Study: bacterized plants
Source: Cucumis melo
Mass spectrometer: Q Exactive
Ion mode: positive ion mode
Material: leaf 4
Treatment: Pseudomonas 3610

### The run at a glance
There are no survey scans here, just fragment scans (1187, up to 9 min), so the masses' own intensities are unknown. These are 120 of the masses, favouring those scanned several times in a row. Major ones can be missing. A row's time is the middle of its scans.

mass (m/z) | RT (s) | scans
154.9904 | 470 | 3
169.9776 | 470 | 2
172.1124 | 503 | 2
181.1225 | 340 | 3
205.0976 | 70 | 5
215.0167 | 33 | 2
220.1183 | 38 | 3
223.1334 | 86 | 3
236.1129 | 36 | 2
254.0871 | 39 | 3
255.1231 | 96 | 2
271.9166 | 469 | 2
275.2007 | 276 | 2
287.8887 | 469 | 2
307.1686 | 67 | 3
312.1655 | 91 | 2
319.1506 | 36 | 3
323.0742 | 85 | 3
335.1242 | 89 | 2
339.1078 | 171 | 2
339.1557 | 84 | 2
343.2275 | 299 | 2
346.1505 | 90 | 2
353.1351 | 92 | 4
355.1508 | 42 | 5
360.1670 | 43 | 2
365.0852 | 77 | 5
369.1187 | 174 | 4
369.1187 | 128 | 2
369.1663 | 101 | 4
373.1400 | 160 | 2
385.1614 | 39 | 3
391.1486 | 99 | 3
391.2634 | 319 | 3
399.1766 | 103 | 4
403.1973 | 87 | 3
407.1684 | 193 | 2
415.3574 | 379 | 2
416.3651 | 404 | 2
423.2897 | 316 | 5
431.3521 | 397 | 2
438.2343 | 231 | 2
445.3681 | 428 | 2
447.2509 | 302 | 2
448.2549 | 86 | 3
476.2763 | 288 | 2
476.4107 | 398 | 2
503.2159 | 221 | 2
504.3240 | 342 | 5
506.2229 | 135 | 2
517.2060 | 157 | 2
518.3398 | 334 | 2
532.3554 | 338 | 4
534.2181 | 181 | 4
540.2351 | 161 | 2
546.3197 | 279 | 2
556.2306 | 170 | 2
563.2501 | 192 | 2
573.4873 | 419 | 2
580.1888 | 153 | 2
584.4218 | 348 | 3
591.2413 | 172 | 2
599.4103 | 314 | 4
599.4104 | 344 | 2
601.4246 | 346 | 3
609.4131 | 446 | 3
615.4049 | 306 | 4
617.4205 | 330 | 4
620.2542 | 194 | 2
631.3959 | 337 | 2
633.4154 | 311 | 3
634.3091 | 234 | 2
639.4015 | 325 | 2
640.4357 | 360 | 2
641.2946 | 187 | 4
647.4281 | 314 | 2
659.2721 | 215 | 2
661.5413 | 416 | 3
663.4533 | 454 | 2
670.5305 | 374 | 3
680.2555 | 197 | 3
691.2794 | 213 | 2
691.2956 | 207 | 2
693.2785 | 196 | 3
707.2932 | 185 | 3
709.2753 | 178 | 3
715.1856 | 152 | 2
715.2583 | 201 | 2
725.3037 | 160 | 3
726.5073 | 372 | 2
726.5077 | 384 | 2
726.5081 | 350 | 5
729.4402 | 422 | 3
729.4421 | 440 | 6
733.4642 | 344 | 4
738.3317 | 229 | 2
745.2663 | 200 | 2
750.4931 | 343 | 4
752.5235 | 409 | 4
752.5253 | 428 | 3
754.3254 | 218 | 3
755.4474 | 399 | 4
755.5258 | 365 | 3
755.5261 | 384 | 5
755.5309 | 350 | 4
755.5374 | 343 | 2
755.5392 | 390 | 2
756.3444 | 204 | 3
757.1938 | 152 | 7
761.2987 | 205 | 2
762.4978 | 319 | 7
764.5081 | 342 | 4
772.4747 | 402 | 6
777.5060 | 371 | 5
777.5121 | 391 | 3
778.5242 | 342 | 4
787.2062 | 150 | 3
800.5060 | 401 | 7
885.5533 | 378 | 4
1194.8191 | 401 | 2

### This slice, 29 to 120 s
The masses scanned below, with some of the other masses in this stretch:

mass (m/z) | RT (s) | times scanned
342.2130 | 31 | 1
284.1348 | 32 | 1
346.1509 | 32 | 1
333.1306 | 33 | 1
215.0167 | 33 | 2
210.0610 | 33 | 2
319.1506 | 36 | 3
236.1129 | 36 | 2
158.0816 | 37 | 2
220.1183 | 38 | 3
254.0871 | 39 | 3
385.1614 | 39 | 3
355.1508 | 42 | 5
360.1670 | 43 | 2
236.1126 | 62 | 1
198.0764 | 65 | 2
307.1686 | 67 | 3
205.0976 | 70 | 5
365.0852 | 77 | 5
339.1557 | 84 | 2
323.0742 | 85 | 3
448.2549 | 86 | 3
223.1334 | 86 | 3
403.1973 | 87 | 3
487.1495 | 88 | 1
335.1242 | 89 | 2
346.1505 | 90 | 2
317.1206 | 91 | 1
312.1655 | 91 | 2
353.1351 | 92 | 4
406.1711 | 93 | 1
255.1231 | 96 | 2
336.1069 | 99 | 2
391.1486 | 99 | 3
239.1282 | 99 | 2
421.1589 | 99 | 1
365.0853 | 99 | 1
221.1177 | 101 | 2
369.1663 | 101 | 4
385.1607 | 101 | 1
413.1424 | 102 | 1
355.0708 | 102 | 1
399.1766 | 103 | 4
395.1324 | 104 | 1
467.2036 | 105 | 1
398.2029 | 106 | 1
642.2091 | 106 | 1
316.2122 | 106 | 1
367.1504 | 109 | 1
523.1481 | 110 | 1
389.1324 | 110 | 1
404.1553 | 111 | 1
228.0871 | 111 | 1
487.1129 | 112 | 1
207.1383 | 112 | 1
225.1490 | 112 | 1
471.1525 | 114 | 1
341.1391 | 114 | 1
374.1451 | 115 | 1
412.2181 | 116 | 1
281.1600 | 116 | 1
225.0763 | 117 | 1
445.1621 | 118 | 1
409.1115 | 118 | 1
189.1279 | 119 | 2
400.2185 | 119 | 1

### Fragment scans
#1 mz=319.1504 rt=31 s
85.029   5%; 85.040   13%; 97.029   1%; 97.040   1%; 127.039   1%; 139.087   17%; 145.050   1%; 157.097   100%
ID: Best ion formula, uncertain: C13H23N2O7+. Confidence 0.64.
Peak assignments: 85.029: C4H5O2+; 85.040: C3H5N2O+; 139.087: C7H11N2O+ loss of C6H12O6; 157.097: C7H13N2O2+ loss of C6H10O5

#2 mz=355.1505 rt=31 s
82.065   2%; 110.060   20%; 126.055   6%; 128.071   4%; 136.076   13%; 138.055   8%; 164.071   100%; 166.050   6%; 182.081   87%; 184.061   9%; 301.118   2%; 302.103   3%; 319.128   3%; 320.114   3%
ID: Best ion formula, uncertain: C16H23N2O7+. This ion alone may not settle the call. Confidence 0.83.
Peak assignments: 110.060: C6H8NO+; 126.055: C6H8NO2+; 136.076: C8H10NO+; 138.055: C7H8NO2+; 164.071: C9H10NO2+ loss of C7H13NO5; 166.050: C8H8NO3+ loss of C8H15NO4; 182.081: C9H12NO3+ loss of C7H11NO4; 184.061: C8H10NO4+ loss of C8H13NO3

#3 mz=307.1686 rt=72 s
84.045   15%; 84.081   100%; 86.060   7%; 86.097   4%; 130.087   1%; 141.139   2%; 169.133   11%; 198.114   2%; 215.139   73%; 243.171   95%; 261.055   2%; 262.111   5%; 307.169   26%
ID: Candidate ion formulas, none certain: C13H27N2O4S+ 0.77. Top candidate: [M+H]+ of C13H26N2O4S. Assuming C13H27N2O4S+: fragments: 262.111 C11H20NO4S+, 243.171 C12H23N2O3+, 215.139 C10H19N2O3+, 169.133 C9H17N2O+, 86.060 C4H8NO+, 84.081 C5H10N+, 84.045 C4H6NO+.

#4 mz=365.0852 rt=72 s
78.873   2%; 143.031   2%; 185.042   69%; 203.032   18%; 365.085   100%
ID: [M+Na]+ of C15H18O9; a weak lead is Caffeic acid hexoside, O=C(C=Cc1ccc(O)c(O)c1)OC1OC(CO)C(O)C(O)C1O or something close to it. Confidence 0.60.
Chance of each structure for C15H18O9 [M+Na]+: Caffeic acid hexoside, O=C(C=Cc1ccc(O)c(O)c1)OC1OC(CO)C(O)C(O)C1O: 28%; O=C(O)C(=Cc1ccc(O)cc1)OC1OC(CO)C(O)C(O)C1O: 7%; Caffeic acid 3-glucoside, O=C(O)C=Cc1ccc(O)c(OC2OC(CO)C(O)C(O)C2O)c1: 5%; Glucocaffeic acid, O=C(O)C=Cc1ccc(OC2OC(CO)C(O)C(O)C2O)c(O)c1: 5%; other: 55%
Peak assignments: 185.042: C6H10NaO5+ loss of C9H8O4; 203.032: C9H8NaO4+ loss of C6H10O5; 365.085: C15H18NaO9+ (precursor)

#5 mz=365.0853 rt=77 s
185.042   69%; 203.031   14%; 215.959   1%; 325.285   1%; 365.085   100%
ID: Best ion formula, uncertain: C15H18NaO9+. Confidence 0.88.
Chance of each structure for C15H18O9 [M+Na]+: Caffeic acid 3-glucoside, O=C(O)C=Cc1ccc(O)c(OC2OC(CO)C(O)C(O)C2O)c1: 25%; Glucocaffeic acid, O=C(O)C=Cc1ccc(OC2OC(CO)C(O)C(O)C2O)c(O)c1: 5%; O=C(O)C(=Cc1ccc(O)cc1)OC1OC(CO)C(O)C(O)C1O: 3%; other: 67%
Peak assignments: 185.042: C6H10NaO5+ loss of C9H8O4; 203.031: C9H8NaO4+ loss of C6H10O5; 365.085: C15H18NaO9+ (precursor)

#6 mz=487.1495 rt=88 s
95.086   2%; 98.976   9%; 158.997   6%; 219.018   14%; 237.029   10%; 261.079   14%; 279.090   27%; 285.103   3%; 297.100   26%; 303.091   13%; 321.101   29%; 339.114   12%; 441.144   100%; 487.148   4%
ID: Precursor loses CH2O2 to 441.144. Candidate ion formulas, none certain: C19H27N4O9S+ 0.15.

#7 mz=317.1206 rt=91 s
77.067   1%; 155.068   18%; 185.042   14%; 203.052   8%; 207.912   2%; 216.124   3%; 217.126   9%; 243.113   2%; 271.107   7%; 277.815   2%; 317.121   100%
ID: C12H22NaO8+; most likely C12H22O8 as [M+Na]+. No structure assigned. Confidence 0.83.
Peak assignments: 155.068: C6H12NaO3+ loss of C6H10O5; 185.042: C6H10NaO5+ loss of C6H12O3; 203.052: C6H12NaO6+ loss of C6H10O2; 317.121: C12H22NaO8+ (precursor)

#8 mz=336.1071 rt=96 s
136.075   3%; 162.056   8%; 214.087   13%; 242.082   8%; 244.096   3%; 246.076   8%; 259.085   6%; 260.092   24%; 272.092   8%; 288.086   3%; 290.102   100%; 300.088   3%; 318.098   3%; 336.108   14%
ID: C16H18NO7+; most likely C16H17NO7 as [M+H]+. No structure assigned. Confidence 0.72.
Chance of each structure for C16H17NO7 [M+H]+: Salfredin A7, CC(C(=O)O)C1Cc2c(cc3c(c2O)CN(C(C)C(=O)O)C3=O)O1: 13%; CCN1C(=O)c2c(cc3c(c2O)OCO3)C2=CC(O)C(O)C(O)C21: 3%; other: 84%
Peak assignments: 162.056: C9H8NO2+ loss of C7H10O5; 214.087: C13H12NO2+ loss of C3H6O5; 242.082: C14H12NO3+ loss of C2H6O4; 246.076: C13H12NO4+ loss of C3H6O3; 260.092: C14H14NO4+ loss of C2H4O3; 272.092: C15H14NO4+ loss of CH2O2 + H2O; 290.102: C15H16NO5+ loss of CH2O2; 336.108: C16H18NO7+ (precursor)

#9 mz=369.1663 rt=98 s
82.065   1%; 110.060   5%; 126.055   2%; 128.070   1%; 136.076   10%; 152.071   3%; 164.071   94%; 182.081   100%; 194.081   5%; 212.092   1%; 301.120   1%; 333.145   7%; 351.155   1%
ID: Best ion formula, uncertain: C17H25N2O7+. This ion alone may not settle the call. Confidence 0.80.
Peak assignments: 110.060: C6H8NO+; 136.076: C8H10NO+; 164.071: C9H10NO2+; 182.081: C9H12NO3+ loss of C8H13NO4; 194.081: C10H12NO3+ loss of C7H13NO4; 333.145: C17H21N2O5+ loss of 2 H2O

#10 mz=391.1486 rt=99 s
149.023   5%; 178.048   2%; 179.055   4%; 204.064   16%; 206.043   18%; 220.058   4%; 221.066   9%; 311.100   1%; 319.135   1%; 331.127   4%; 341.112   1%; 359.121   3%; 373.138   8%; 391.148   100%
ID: Precursor loses H2O to 373.138, CH4O to 359.121, C2H4O2 to 331.127. Candidate ion formulas, none certain: C17H24N2NaO7+ 0.10.

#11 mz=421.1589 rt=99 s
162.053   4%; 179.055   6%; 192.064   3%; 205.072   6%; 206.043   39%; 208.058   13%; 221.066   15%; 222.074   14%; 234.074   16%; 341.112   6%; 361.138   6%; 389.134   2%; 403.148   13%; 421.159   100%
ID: Best ion formula, uncertain: C18H26N2NaO8+. Confidence 0.60.
Peak assignments: 162.053: C7H9NNaO2+; 179.055: C6H11O6+; 192.064: C8H11NNaO3+; 205.072: C8H13O6+; 206.043: C8H9NNaO4+; 208.058: C8H11NNaO4+; 221.066: C8H13O7+; 222.074: C9H13NNaO4+ loss of C9H13NO4; 234.074: C10H13NNaO4+ loss of C8H13NO4; 361.138: C16H22N2NaO6+ loss of C2H4O2; 403.148: C18H24N2NaO7+ loss of H2O; 421.159: C18H26N2NaO8+ (precursor)

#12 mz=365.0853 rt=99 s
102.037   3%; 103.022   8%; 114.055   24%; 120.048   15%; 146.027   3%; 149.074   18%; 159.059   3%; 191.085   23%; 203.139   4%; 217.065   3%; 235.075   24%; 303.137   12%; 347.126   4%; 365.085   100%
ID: Best ion formula, uncertain: C15H18NaO9+. This scan alone may not settle the call.

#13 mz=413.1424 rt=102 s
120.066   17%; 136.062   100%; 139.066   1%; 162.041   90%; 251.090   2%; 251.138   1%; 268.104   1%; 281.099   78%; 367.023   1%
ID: Likely N6-Threonylcarbamoyladenosine, CC(O)C(NC(=O)Nc1ncnc2c1ncn2C1OC(CO)C(O)C1O)C(=O)O (C15H20N6O8, [M+H]+). Confidence 0.76.
Chance of each structure for C15H20N6O8 [M+H]+: N6-Threonylcarbamoyladenosine, CC(O)C(NC(=O)Nc1ncnc2c1ncn2C1OC(CO)C(O)C1O)C(=O)O: 76%; other: 24%
Peak assignments: 120.066: C4H10NO3+ from *NC(C(=O)O)C(C)O; 136.062: C5H6N5+ protonated adenine; 162.041: C6H4N5O+; 281.099: C10H13N6O4+ from *n1cnc2c(NC(=O)NC(C(=O)O)C(C)O)ncnc21

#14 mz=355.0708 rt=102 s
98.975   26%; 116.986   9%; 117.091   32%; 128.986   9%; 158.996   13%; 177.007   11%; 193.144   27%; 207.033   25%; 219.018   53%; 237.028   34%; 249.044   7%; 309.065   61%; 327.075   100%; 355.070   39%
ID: Precursor loses CO to 327.075, CH2O2 to 309.065. Fragments with one fitting formula: 117.091 C6H13O2+.

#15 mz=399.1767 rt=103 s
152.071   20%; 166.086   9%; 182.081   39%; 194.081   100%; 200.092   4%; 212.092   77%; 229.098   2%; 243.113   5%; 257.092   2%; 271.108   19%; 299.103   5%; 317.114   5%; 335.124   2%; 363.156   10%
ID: Best ion formula, uncertain: C18H27N2O8+. Confidence 0.84.
Peak assignments: 152.071: C8H10NO2+; 166.086: C9H12NO2+; 182.081: C9H12NO3+; 194.081: C10H12NO3+; 212.092: C10H14NO4+ loss of C8H13NO4; 271.108: C15H15N2O3+; 299.103: C16H15N2O4+; 317.114: C16H17N2O5+; 363.156: C18H23N2O6+ loss of 2 H2O

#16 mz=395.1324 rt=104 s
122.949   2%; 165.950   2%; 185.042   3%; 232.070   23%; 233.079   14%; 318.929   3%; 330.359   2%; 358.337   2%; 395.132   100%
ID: [M+Na]+ of C17H24O9; probably Syringin, COc1cc(C=CCO)cc(OC)c1OC1OC(CO)C(O)C(O)C1O or a near isomer. Confidence 0.87.
Peak assignments: 185.042: C6H10NaO5+; 232.070: C11H13NaO4+•; 233.079: C11H14NaO4+ loss of C6H10O5; 395.132: C17H24NaO9+ (precursor)

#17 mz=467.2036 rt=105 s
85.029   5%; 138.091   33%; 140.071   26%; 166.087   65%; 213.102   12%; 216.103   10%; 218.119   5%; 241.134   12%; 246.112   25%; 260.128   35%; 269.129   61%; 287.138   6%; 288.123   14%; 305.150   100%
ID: Best ion formula, uncertain: C22H31N2O9+. Confidence 0.62.
Peak assignments: 85.029: C4H5O2+; 138.091: C8H12NO+; 140.071: C7H10NO2+; 166.087: C9H12NO2+; 213.102: C13H13N2O+; 216.103: C13H14NO2+; 218.119: C13H16NO2+; 241.134: C15H17N2O+; 246.112: C14H16NO3+; 260.128: C15H18NO3+; 269.129: C16H17N2O2+ loss of C6H14O7; 288.123: C16H18NO4+ loss of C6H13NO5; 305.150: C16H21N2O4+ loss of C6H10O5

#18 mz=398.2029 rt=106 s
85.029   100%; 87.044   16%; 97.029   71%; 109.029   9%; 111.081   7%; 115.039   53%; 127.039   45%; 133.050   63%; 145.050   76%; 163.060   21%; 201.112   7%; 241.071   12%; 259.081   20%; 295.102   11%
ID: [M+NH4]+ of C16H28O10; a weak lead is C=C(C)CCOC1OC(COC2OCC(O)C(O)C2O)C(O)C(O)C1O or something close to it. Confidence 0.52.
Chance of each structure for C16H28O10 [M+NH4]+: C=C(C)CCOC1OC(COC2OCC(O)C(O)C2O)C(O)C(O)C1O: 8%; C=C(C)CCOC1OC(COC2OC(CO)C(O)C2O)C(O)C(O)C1O: 5%; CCC=CCOC1OC(COC2OCC(O)C(O)C2O)C(O)C(O)C1O: 5%; other: 82%
Peak assignments: 85.029: C4H5O2+; 87.044: C4H7O2+; 97.029: C5H5O2+; 109.029: C6H5O2+; 111.081: C7H11O+; 115.039: C5H7O3+; 127.039: C6H7O3+; 133.050: C5H9O4+; 145.050: C6H9O4+; 163.060: C6H11O5+; 201.112: C10H17O4+ loss of C6H15NO6; 295.102: C11H19O9+ loss of C5H13NO

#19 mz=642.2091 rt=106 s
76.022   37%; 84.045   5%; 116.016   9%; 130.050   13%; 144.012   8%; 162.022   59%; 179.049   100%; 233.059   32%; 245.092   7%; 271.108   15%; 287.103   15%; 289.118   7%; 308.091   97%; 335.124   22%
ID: Best ion formula, uncertain: C26H36N5O12S+. Confidence 0.62. Likely class: Carboxylic acids and derivatives.
Peak assignments: 76.022: C2H6NS+; 84.045: C4H6NO+; 116.016: C4H6NOS+; 130.050: C5H8NO3+; 144.012: C5H6NO2S+; 162.022: C5H8NO3S+

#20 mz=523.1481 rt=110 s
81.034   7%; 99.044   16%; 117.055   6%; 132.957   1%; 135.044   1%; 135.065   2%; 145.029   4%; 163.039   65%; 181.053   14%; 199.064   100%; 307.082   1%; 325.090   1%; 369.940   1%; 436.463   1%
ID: Candidate ion formulas, none certain: C23H28N2O10P+ 0.63. Assuming C23H28N2O10P+: fragment formulas: 163.039 C9H7O3+, 117.055 C5H9O3+, 99.044 C5H7O2+, 81.034 C5H5O+.

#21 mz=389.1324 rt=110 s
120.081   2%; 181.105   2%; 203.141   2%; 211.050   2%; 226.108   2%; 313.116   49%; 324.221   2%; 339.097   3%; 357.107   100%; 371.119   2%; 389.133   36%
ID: C17H22N2NaO7+; most likely C17H22N2O7 as [M+Na]+. No structure assigned. This ion alone may not settle the call. Confidence 0.92.
Peak assignments: 313.116: C15H18N2NaO4+ loss of C2H4O3; 357.107: C16H18N2NaO6+ loss of CH4O; 389.133: C17H22N2NaO7+ (precursor)

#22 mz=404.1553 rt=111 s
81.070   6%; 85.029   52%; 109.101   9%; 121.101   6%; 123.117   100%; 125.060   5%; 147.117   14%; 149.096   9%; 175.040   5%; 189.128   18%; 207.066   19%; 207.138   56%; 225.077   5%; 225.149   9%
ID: [M+NH4]+ of C17H22O10; a weak lead is Sinapic acid O-glucoside, COc1cc(C=CC(=O)O)cc(OC)c1OC1OC(CO)C(O)C(O)C1O or something close to it. Confidence 0.52.
Chance of each structure for C17H22O10 [M+NH4]+: Sinapic acid O-glucoside, COc1cc(C=CC(=O)O)cc(OC)c1OC1OC(CO)C(O)C(O)C1O: 25%; Sinapoylhexoside, COc1cc(C=CC(=O)OC2OC(CO)C(O)C(O)C2O)cc(OC)c1O: 24%; other: 51%
Peak assignments: 81.070: C6H9+; 85.029: C4H5O2+; 109.101: C8H13+; 121.101: C9H13+; 123.117: C9H15+; 125.060: C7H9O2+; 147.117: C11H15+; 149.096: C10H13O+; 175.040: C10H7O3+; 189.128: C13H17O+; 207.066: C11H11O4+ loss of C6H15NO6; 207.138: C13H19O2+ loss of C4H7NO8; 225.077: C11H13O5+ loss of C6H13NO5; 225.149: C13H21O3+ loss of C4H5NO7

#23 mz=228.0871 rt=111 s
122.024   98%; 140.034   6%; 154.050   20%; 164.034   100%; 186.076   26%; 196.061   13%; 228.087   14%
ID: C10H14NO5+; most likely C10H13NO5 as [M+H]+. No structure assigned. Confidence 0.92.
Peak assignments: 122.024: C6H4NO2+ loss of C4H10O3; 140.034: C6H6NO3+ loss of C4H8O2; 154.050: C7H8NO3+ loss of C3H6O2; 164.034: C8H6NO3+; 186.076: C8H12NO4+ loss of C2H2O; 196.061: C9H10NO4+ loss of CH4O; 228.087: C10H14NO5+ (precursor)

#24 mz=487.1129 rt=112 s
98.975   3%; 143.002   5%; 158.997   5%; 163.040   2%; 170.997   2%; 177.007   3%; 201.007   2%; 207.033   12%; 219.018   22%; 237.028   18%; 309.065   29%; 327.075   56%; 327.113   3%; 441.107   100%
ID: Reads as metal adduct ion. Confidence 0.55.

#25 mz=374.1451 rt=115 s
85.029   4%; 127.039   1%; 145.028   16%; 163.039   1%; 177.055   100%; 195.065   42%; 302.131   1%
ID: [M+NH4]+ of C16H20O9; a weak lead is COc1cc(C=CC(=O)O)ccc1OC1OC(CO)C(O)C(O)C1O or something close to it. Confidence 0.61. Likely class: Organooxygen compounds.
Peak assignments: 85.029: C4H5O2+; 145.028: C9H5O2+; 177.055: C10H9O3+ loss of C6H15NO6; 195.065: C10H11O4+ loss of C6H13NO5

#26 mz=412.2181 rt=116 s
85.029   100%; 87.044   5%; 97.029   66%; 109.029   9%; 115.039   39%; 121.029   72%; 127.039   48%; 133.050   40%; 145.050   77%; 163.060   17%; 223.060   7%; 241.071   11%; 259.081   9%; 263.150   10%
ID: [M+NH4]+ of C17H30O10; probably 3-Hexenylvicianoside, CCC=CCCOC1OC(COC2OCC(O)C(O)C2O)C(O)C(O)C1O or a near isomer. Confidence 0.73. Likely class: Fatty Acyls.
Chance of each structure for C17H30O10 [M+NH4]+: 3-Hexenylvicianoside, CCC=CCCOC1OC(COC2OCC(O)C(O)C2O)C(O)C(O)C1O: 39%; CCC=CCCOC1OC(COC2OC(CO)C(O)C2O)C(O)C(O)C1O: 9%; CCC=CCCOC1OC(COC2OCC(O)(CO)C2O)C(O)C(O)C1O: 4%; other: 48%
Peak assignments: 85.029: C4H5O2+; 87.044: C4H7O2+; 97.029: C5H5O2+; 109.029: C6H5O2+; 115.039: C5H7O3+; 121.029: C7H5O2+; 127.039: C6H7O3+; 133.050: C5H9O4+; 145.050: C6H9O4+; 163.060: C6H11O5+; 223.060: C11H11O5+; 263.150: C12H23O6+ loss of C5H11NO4

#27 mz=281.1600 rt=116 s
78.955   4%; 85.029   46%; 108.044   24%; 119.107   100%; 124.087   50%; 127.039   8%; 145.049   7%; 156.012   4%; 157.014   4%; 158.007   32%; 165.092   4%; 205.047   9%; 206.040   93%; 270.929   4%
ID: Best ion formula, uncertain: C12H25O7+.

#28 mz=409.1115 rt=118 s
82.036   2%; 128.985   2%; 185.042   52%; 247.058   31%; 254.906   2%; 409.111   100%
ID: C17H22NaO10+; most likely C17H22O10 as [M+Na]+. No structure assigned. Confidence 0.99.
Peak assignments: 185.042: C6H10NaO5+; 247.058: C11H12NaO5+ loss of C6H10O5; 409.111: C17H22NaO10+ (precursor)

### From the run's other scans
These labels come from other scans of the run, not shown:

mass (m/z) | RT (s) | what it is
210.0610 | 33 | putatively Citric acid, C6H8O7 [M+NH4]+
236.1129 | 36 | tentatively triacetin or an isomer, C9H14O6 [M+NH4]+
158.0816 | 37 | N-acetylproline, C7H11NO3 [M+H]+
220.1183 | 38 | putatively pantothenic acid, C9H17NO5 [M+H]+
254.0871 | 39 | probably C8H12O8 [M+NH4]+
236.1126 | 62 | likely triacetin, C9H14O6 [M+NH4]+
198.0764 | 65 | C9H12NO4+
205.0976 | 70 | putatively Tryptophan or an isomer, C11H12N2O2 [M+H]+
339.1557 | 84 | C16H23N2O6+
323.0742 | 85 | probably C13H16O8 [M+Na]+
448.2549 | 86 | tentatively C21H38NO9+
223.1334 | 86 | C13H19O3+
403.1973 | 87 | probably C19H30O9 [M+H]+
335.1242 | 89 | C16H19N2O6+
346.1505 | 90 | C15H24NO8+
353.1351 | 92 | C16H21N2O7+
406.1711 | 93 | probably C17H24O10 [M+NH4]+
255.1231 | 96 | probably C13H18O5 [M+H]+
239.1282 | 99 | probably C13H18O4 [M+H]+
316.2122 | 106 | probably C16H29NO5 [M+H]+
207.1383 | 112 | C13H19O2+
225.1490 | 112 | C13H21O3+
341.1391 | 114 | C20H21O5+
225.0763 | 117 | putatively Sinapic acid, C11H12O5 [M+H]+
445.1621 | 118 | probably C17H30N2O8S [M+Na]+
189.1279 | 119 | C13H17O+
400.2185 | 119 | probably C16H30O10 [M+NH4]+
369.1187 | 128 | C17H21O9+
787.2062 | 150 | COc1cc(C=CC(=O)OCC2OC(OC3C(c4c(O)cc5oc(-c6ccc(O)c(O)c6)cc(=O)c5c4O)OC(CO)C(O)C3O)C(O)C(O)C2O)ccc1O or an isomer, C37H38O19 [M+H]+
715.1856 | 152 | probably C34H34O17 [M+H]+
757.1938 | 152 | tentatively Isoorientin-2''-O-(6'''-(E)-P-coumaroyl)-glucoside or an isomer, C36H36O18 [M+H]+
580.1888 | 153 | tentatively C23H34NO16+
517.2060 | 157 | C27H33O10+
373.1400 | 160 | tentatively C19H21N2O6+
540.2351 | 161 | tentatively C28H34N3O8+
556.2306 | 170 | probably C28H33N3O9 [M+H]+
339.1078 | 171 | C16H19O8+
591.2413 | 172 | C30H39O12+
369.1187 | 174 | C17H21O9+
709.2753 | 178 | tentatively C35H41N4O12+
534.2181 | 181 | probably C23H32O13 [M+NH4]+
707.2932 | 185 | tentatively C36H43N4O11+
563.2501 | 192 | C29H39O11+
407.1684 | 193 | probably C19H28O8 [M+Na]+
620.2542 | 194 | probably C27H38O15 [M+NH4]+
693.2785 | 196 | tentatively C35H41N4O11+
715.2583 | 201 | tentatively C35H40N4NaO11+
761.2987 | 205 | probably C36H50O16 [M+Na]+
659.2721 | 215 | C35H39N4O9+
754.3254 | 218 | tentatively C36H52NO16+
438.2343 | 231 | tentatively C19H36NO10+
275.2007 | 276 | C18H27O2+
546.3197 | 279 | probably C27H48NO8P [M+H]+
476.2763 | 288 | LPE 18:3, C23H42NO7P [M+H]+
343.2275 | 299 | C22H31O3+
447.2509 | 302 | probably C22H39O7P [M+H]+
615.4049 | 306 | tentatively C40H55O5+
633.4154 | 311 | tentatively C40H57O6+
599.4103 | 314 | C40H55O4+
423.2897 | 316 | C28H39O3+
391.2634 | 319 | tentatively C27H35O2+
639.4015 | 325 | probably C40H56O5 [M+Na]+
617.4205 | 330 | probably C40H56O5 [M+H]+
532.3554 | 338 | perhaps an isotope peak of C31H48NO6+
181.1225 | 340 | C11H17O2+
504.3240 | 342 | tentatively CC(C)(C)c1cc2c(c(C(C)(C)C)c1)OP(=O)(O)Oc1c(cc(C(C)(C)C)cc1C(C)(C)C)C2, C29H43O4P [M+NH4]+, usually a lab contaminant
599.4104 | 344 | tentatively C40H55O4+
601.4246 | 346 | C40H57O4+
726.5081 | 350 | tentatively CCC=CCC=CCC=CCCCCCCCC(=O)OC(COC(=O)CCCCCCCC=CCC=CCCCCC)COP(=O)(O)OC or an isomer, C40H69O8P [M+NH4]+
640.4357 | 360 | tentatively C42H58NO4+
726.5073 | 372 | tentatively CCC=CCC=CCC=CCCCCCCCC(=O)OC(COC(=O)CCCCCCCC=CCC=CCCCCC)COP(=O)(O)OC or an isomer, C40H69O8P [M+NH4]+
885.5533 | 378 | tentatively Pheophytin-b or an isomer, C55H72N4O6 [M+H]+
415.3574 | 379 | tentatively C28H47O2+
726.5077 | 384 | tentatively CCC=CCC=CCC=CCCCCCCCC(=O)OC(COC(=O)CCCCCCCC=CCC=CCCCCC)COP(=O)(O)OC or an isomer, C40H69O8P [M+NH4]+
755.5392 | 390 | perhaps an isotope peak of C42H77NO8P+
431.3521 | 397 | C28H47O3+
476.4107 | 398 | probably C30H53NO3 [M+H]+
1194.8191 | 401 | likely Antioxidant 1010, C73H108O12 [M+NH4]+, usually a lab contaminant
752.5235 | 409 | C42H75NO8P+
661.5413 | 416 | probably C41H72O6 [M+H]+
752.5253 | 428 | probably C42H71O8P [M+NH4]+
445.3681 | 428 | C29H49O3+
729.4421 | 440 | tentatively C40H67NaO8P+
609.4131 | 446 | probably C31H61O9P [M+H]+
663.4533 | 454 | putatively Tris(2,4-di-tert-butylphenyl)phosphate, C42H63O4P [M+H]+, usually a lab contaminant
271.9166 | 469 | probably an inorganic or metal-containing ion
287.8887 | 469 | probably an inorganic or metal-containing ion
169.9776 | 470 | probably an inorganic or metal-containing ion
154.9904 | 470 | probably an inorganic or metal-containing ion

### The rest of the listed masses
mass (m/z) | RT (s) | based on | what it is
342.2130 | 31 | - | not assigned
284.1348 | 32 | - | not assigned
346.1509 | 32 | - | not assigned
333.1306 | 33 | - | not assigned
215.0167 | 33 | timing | probably [M+Na]+ of the molecule that gives 210.0610 (putatively Citric acid)
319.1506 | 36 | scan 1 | tentatively C13H23N2O7+
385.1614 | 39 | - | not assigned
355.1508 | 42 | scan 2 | tentatively C16H23N2O7+
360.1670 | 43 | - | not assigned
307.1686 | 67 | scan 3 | not assigned
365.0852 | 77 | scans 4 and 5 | tentatively Caffeic acid hexoside or an isomer, C15H18O9 [M+Na]+
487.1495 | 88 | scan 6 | not assigned
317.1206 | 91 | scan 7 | probably C12H22O8 [M+Na]+
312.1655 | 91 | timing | probably [M+NH4]+ of the molecule that gives 317.1206 (C12H22O8)
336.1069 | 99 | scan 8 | probably C16H17NO7 [M+H]+
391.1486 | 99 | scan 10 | not assigned
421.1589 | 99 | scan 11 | tentatively C18H26N2NaO8+
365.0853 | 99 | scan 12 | tentatively C15H18NaO9+
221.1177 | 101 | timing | probably [M+H-H2O]+ of the molecule that gives 239.1282 (C13H18O4)
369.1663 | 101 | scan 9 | tentatively C17H25N2O7+
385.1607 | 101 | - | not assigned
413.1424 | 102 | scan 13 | likely N6-Threonylcarbamoyladenosine, C15H20N6O8 [M+H]+
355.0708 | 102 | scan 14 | not assigned
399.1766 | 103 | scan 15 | tentatively C18H27N2O8+
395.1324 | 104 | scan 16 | likely Syringin or an isomer, C17H24O9 [M+Na]+
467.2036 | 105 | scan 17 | tentatively C22H31N2O9+
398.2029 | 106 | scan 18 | tentatively C=C(C)CCOC1OC(COC2OCC(O)C(O)C2O)C(O)C(O)C1O or an isomer, C16H28O10 [M+NH4]+
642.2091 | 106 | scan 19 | tentatively C26H36N5O12S+
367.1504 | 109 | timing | probably [M+H]+ of the molecule that gives 389.1324 (C17H22N2O7)
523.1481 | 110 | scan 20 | not assigned
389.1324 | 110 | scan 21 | probably C17H22N2O7 [M+Na]+
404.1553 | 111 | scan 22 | tentatively Sinapic acid O-glucoside or an isomer, C17H22O10 [M+NH4]+
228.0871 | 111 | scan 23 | probably C10H13NO5 [M+H]+
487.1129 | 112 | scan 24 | probably a metal adduct ion
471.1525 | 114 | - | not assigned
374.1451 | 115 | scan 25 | tentatively COc1cc(C=CC(=O)O)ccc1OC1OC(CO)C(O)C(O)C1O or an isomer, C16H20O9 [M+NH4]+
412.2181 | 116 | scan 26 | likely 3-Hexenylvicianoside or an isomer, C17H30O10 [M+NH4]+
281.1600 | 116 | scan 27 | tentatively C12H25O7+
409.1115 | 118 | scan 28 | probably C17H22O10 [M+Na]+
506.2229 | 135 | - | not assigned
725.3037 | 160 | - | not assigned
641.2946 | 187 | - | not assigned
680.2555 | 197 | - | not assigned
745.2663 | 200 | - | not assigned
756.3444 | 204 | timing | probably [M+NH4]+ of the molecule that gives 761.2987 (C36H50O16)
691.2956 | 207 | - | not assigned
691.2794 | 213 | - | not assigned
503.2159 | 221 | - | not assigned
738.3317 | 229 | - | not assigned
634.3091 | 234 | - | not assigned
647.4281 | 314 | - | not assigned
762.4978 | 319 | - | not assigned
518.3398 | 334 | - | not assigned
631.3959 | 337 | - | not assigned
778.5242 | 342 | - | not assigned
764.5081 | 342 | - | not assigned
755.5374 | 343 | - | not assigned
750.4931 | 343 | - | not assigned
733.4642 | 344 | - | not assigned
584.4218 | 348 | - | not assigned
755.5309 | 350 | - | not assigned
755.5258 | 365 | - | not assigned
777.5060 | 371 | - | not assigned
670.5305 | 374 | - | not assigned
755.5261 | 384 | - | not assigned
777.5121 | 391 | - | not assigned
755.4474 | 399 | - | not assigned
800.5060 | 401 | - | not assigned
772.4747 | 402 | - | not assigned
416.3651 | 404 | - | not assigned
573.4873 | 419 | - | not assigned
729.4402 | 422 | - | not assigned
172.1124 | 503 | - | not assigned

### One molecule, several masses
- At 33 s, 2 masses probably come from one molecule, putatively Citric acid (C6H8O7): 210.0610 [M+NH4]+ and 215.0167 [M+Na]+.
- At 91 s, 2 masses probably come from one molecule, C12H22O8: 317.1206 [M+Na]+ and 312.1655 [M+NH4]+.
- At 99 s, 2 masses probably come from one molecule, C13H18O4: 239.1282 [M+H]+ and 221.1177 [M+H-H2O]+.
- At 110 s, 2 masses probably come from one molecule, C17H22N2O7: 389.1324 [M+Na]+ and 367.1504 [M+H]+.
- At 205 s, 2 masses probably come from one molecule, C36H50O16: 761.2987 [M+Na]+ and 756.3444 [M+NH4]+.